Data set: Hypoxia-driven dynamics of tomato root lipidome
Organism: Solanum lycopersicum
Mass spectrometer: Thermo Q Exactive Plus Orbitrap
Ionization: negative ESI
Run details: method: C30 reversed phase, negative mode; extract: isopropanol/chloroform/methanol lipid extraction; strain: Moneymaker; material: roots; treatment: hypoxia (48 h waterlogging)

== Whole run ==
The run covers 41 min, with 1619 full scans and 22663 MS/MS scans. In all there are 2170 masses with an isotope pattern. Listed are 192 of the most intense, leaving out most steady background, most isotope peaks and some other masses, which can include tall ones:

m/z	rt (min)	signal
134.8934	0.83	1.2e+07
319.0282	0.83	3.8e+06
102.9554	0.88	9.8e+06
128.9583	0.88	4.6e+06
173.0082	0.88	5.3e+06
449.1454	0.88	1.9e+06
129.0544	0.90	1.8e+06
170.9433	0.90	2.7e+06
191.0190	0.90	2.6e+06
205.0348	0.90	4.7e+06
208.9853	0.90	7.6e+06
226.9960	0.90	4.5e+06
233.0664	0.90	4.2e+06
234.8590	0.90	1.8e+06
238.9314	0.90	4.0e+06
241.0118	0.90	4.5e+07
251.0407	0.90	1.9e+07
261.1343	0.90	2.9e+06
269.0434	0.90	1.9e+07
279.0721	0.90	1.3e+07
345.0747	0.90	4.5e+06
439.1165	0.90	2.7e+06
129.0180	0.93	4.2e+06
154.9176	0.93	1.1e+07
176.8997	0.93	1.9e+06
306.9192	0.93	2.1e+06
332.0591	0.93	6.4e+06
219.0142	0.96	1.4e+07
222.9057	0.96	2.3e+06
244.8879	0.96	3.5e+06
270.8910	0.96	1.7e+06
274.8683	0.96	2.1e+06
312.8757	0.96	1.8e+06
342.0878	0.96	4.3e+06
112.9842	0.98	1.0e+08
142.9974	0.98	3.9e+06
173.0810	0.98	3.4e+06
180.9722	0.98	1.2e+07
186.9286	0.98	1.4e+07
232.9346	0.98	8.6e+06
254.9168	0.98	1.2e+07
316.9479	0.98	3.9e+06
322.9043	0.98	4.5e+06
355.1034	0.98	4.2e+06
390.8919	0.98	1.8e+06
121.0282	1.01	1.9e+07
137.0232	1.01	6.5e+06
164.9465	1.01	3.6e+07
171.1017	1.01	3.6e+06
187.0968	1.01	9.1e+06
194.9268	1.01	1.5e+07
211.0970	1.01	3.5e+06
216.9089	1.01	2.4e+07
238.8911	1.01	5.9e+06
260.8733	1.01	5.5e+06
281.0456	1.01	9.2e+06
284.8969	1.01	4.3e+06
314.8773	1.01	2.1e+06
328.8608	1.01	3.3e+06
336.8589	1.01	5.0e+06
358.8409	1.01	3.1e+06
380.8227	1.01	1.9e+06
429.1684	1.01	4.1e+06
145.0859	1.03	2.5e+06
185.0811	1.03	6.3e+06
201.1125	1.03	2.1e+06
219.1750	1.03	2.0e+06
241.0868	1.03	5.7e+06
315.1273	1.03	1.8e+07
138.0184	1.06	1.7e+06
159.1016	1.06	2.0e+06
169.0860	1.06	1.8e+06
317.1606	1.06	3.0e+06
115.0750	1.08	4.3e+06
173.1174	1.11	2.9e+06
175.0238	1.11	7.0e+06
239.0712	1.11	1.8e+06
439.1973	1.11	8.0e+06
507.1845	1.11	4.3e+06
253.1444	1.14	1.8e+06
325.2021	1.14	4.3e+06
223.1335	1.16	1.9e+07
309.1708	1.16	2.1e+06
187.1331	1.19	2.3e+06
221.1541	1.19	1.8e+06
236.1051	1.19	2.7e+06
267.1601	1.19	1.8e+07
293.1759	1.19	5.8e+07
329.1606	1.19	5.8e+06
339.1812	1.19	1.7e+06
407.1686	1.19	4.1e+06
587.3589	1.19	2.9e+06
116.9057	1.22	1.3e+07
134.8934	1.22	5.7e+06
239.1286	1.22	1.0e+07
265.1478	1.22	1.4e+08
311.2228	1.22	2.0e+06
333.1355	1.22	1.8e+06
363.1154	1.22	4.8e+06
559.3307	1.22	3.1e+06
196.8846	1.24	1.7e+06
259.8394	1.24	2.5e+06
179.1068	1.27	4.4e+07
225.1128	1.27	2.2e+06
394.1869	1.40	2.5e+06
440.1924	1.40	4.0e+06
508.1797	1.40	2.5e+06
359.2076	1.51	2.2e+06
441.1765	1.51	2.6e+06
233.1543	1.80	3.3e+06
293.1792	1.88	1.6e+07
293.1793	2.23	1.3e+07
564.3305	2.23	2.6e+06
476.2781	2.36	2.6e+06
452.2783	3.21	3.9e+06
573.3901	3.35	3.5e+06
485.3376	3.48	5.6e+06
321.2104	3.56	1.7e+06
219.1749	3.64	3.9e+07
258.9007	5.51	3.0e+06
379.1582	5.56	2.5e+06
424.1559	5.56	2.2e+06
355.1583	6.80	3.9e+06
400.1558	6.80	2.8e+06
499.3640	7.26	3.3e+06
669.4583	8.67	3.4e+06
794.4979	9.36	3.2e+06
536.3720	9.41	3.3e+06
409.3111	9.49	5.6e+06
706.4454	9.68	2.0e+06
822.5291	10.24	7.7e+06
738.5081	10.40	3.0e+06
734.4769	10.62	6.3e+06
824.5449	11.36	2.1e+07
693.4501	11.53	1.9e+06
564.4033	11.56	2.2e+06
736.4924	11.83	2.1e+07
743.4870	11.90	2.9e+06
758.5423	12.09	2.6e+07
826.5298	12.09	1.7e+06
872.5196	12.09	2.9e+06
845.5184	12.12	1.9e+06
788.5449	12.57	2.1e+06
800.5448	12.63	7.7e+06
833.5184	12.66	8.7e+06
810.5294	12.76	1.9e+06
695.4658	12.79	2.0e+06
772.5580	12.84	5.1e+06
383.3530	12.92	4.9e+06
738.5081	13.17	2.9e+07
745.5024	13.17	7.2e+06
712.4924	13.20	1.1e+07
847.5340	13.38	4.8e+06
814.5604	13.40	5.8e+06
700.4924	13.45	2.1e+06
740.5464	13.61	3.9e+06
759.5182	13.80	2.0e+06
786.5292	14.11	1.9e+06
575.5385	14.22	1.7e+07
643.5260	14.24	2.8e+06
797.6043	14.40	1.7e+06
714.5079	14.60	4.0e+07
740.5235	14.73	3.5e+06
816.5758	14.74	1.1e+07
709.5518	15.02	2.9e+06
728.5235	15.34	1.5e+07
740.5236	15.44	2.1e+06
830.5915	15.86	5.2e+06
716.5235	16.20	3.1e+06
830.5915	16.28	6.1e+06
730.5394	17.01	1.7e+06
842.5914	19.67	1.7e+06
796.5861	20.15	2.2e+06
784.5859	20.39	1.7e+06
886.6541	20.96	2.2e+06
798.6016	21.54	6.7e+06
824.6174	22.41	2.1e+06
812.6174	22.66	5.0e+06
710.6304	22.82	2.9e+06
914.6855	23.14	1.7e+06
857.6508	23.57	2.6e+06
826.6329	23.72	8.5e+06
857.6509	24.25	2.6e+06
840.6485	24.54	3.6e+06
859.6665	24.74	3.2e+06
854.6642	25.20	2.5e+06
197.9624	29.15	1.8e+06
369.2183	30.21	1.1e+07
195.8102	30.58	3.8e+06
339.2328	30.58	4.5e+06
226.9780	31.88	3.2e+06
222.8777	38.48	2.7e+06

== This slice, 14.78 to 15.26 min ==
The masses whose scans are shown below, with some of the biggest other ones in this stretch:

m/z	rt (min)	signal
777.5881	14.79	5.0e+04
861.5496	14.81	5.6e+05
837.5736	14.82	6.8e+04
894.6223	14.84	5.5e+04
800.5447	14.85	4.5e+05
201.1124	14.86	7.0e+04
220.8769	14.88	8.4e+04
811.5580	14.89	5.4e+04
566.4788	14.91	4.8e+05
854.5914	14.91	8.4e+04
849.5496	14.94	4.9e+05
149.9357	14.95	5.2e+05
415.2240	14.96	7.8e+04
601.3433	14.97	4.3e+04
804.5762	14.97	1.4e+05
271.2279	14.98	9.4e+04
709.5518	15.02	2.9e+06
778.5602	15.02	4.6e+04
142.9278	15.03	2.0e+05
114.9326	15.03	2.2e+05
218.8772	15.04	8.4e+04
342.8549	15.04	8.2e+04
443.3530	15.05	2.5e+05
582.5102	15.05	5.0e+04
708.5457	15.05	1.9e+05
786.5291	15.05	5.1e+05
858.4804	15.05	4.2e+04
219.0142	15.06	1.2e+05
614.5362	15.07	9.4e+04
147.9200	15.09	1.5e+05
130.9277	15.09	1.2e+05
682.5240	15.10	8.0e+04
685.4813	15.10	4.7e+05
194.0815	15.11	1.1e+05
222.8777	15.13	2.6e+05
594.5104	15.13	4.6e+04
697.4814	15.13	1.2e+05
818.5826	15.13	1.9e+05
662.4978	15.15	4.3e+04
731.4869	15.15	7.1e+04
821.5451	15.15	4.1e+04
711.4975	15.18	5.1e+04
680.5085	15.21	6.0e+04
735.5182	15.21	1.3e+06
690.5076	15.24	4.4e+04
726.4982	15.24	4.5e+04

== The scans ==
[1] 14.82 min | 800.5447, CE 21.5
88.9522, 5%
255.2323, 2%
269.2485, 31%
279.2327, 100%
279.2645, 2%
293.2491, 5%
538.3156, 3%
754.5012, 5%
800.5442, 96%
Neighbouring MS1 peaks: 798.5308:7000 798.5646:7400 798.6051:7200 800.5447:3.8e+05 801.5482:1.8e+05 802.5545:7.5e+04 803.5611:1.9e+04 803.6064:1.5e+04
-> Probably PS 37:2, C43H80NO10P, as [M-H]-.

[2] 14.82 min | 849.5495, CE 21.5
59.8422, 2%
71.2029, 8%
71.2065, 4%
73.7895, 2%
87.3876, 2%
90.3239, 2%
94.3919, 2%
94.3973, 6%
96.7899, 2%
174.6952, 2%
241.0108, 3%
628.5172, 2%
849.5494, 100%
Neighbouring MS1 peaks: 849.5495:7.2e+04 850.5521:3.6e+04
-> The ion is C44H82O13P-. A better scan would help confirm this.

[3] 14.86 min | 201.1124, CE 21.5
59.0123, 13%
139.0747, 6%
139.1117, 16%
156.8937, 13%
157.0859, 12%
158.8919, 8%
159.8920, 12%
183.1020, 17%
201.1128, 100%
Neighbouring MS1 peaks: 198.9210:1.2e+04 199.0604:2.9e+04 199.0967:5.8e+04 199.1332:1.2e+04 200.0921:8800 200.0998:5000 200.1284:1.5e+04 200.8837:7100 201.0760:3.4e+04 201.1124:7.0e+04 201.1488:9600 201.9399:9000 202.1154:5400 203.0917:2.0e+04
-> Neutral losses: H2O to 183.1020. Likely formula C10H18O4 ([M-H]-, ion C10H17O4-).

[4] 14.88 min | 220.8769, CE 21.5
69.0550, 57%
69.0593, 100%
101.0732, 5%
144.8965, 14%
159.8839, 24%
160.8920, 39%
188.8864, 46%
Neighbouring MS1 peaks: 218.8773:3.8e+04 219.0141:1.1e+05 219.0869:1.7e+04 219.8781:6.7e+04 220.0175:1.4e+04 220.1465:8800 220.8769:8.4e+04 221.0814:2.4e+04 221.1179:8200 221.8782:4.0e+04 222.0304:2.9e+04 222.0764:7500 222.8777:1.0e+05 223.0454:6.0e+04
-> Reads as inorganic or metal-containing ion. A better scan would help confirm this.

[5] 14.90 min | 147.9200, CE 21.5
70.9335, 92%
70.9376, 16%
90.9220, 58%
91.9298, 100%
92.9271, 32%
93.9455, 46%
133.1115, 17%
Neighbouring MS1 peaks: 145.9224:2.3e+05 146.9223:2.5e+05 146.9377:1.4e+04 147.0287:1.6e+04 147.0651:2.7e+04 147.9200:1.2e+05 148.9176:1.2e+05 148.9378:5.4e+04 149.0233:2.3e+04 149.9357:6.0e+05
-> Reads as inorganic or metal-containing ion.

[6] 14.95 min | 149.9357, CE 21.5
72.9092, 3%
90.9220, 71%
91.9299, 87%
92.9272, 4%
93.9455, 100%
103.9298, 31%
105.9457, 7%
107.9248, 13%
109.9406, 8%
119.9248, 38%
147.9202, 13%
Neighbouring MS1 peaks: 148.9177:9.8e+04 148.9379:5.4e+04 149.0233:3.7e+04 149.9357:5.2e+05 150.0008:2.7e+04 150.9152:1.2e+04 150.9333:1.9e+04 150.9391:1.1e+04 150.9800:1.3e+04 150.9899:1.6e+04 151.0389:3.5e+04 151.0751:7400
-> Reads as inorganic or metal-containing ion.

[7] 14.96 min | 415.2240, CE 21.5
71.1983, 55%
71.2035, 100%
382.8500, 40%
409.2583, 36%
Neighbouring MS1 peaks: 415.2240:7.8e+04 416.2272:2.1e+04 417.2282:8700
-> Tentative composition C23H31N2O5-. A better scan would help confirm this. Some main peaks are unassigned, so the spectrum may be mixed.

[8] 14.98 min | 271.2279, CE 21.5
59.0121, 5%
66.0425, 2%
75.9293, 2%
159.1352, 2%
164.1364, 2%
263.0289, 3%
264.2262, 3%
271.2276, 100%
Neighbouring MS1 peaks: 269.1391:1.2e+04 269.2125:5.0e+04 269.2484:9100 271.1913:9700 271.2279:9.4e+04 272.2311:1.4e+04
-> Tentative composition C16H31O3-.

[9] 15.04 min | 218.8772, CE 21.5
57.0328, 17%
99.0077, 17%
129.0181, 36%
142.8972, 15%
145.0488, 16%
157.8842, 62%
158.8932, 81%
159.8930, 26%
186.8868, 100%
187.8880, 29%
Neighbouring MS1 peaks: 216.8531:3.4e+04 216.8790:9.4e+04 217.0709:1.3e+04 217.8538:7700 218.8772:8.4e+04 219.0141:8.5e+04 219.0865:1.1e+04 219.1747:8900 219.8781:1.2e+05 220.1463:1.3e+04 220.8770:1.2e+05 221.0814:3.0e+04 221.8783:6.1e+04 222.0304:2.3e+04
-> Reads as inorganic or metal-containing ion. The spectrum may be mixed.

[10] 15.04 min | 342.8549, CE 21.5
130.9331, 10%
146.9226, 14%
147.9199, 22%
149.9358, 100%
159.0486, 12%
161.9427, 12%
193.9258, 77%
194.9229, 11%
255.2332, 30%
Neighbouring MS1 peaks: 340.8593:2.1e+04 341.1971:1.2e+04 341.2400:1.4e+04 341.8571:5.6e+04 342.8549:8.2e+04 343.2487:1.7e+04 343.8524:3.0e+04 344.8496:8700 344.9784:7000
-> Reads as inorganic or metal-containing ion.

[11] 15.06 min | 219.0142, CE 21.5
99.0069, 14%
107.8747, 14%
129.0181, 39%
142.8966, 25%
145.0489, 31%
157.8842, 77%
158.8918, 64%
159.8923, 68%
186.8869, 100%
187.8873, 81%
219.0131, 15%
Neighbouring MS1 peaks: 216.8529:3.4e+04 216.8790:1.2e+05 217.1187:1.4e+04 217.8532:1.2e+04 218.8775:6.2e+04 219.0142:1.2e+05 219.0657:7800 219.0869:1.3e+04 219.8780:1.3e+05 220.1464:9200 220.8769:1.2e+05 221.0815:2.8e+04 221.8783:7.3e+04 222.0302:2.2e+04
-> Reads as inorganic or metal-containing ion.

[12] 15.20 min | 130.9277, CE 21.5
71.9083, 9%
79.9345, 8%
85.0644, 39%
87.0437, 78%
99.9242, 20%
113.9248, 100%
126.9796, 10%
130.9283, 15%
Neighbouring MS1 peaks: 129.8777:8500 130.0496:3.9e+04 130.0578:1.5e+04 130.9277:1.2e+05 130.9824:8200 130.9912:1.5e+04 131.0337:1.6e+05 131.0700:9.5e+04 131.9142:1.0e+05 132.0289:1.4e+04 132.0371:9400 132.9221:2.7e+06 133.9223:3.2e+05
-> Reads as inorganic or metal-containing ion. The spectrum may be mixed.

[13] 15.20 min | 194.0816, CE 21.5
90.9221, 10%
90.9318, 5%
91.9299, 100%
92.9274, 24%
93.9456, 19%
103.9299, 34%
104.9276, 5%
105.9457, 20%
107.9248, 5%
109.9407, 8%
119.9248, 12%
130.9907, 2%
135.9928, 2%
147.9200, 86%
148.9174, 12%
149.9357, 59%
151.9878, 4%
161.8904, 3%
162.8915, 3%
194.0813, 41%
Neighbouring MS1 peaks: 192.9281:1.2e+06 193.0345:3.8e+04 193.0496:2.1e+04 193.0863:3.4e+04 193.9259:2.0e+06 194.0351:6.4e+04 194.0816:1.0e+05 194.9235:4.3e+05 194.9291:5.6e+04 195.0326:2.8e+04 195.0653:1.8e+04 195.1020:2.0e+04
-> Reads as inorganic or metal-containing ion. The spectrum may be mixed.

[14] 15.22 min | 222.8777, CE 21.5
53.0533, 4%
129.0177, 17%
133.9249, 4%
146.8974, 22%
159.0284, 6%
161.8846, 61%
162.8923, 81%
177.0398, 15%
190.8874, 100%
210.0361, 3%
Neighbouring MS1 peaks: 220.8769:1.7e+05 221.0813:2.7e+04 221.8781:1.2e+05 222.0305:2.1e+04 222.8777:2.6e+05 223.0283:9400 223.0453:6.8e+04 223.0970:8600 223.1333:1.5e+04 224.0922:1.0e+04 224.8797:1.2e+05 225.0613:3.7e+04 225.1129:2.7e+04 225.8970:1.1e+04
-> Reads as inorganic or metal-containing ion.

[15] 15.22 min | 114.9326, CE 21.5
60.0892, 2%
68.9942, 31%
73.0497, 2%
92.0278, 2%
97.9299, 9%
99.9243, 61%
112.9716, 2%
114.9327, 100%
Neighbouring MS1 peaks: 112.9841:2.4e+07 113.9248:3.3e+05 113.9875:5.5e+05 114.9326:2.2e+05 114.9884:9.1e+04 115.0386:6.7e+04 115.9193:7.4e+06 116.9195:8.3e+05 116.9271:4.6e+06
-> Reads as inorganic or metal-containing ion. A better scan would help confirm this.

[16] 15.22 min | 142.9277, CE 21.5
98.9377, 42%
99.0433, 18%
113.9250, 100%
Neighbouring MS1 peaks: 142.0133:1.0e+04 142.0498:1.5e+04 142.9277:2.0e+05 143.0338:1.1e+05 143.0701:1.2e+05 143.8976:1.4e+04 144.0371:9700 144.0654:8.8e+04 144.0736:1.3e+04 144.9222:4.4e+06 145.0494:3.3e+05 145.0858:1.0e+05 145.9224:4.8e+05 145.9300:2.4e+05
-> Reads as inorganic or metal-containing ion. The spectrum may be mixed.

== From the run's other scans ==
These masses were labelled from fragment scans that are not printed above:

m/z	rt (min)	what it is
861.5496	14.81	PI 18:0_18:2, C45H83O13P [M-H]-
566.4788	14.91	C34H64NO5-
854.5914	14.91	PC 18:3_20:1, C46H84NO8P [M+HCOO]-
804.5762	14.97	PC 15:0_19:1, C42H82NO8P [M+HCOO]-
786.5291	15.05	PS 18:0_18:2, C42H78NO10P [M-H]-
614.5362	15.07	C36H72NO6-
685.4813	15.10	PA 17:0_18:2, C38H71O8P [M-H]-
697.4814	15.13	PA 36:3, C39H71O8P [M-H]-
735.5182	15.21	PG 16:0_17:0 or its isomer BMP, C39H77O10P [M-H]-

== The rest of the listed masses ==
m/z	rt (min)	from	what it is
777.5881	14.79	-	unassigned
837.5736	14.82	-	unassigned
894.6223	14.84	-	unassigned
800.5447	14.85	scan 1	likely PS 37:2, C43H80NO10P [M-H]-
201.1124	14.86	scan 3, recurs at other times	probably C10H18O4 [M-H]- (perhaps background, or a peak's tail)
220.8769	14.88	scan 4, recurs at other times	probably an inorganic or metal-containing ion (perhaps background, or a peak's tail)
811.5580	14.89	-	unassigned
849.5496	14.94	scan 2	probably C44H82O13P-
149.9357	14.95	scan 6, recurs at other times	probably an inorganic or metal-containing ion (perhaps background, or a peak's tail)
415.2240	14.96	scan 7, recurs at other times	tentatively C23H31N2O5- (the spectrum may be mixed) (perhaps background, or a peak's tail)
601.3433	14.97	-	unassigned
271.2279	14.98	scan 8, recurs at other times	tentatively C16H31O3- (perhaps background, or a peak's tail)
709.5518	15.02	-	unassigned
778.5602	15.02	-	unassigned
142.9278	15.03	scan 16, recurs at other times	probably an inorganic or metal-containing ion (perhaps background, or a peak's tail)
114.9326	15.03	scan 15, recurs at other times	probably an inorganic or metal-containing ion (perhaps background, or a peak's tail)
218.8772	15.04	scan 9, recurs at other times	probably an inorganic or metal-containing ion (perhaps background, or a peak's tail)
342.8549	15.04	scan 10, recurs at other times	probably an inorganic or metal-containing ion (perhaps background, or a peak's tail)
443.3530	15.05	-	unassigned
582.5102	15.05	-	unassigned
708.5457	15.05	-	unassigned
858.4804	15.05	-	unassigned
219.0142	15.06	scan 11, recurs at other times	probably an inorganic or metal-containing ion (perhaps background, or a peak's tail)
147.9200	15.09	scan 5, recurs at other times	probably an inorganic or metal-containing ion (perhaps background, or a peak's tail)
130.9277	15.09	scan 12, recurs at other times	probably an inorganic or metal-containing ion (perhaps background, or a peak's tail)
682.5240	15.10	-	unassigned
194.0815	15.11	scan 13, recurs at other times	probably an inorganic or metal-containing ion (perhaps background, or a peak's tail)
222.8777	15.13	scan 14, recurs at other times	probably an inorganic or metal-containing ion (perhaps background, or a peak's tail)
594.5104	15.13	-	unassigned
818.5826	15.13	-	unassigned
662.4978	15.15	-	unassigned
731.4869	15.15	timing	probably [M+HCOO]- of the molecule that gives 685.4813 (PA 17:0_18:2)
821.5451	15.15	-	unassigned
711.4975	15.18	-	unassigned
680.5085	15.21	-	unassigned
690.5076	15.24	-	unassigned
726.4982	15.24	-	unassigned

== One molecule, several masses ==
- At 15.10 min, 2 masses probably come from one molecule, PA 17:0_18:2 (C38H71O8P): 685.4813 [M-H]- and 731.4869 [M+HCOO]-.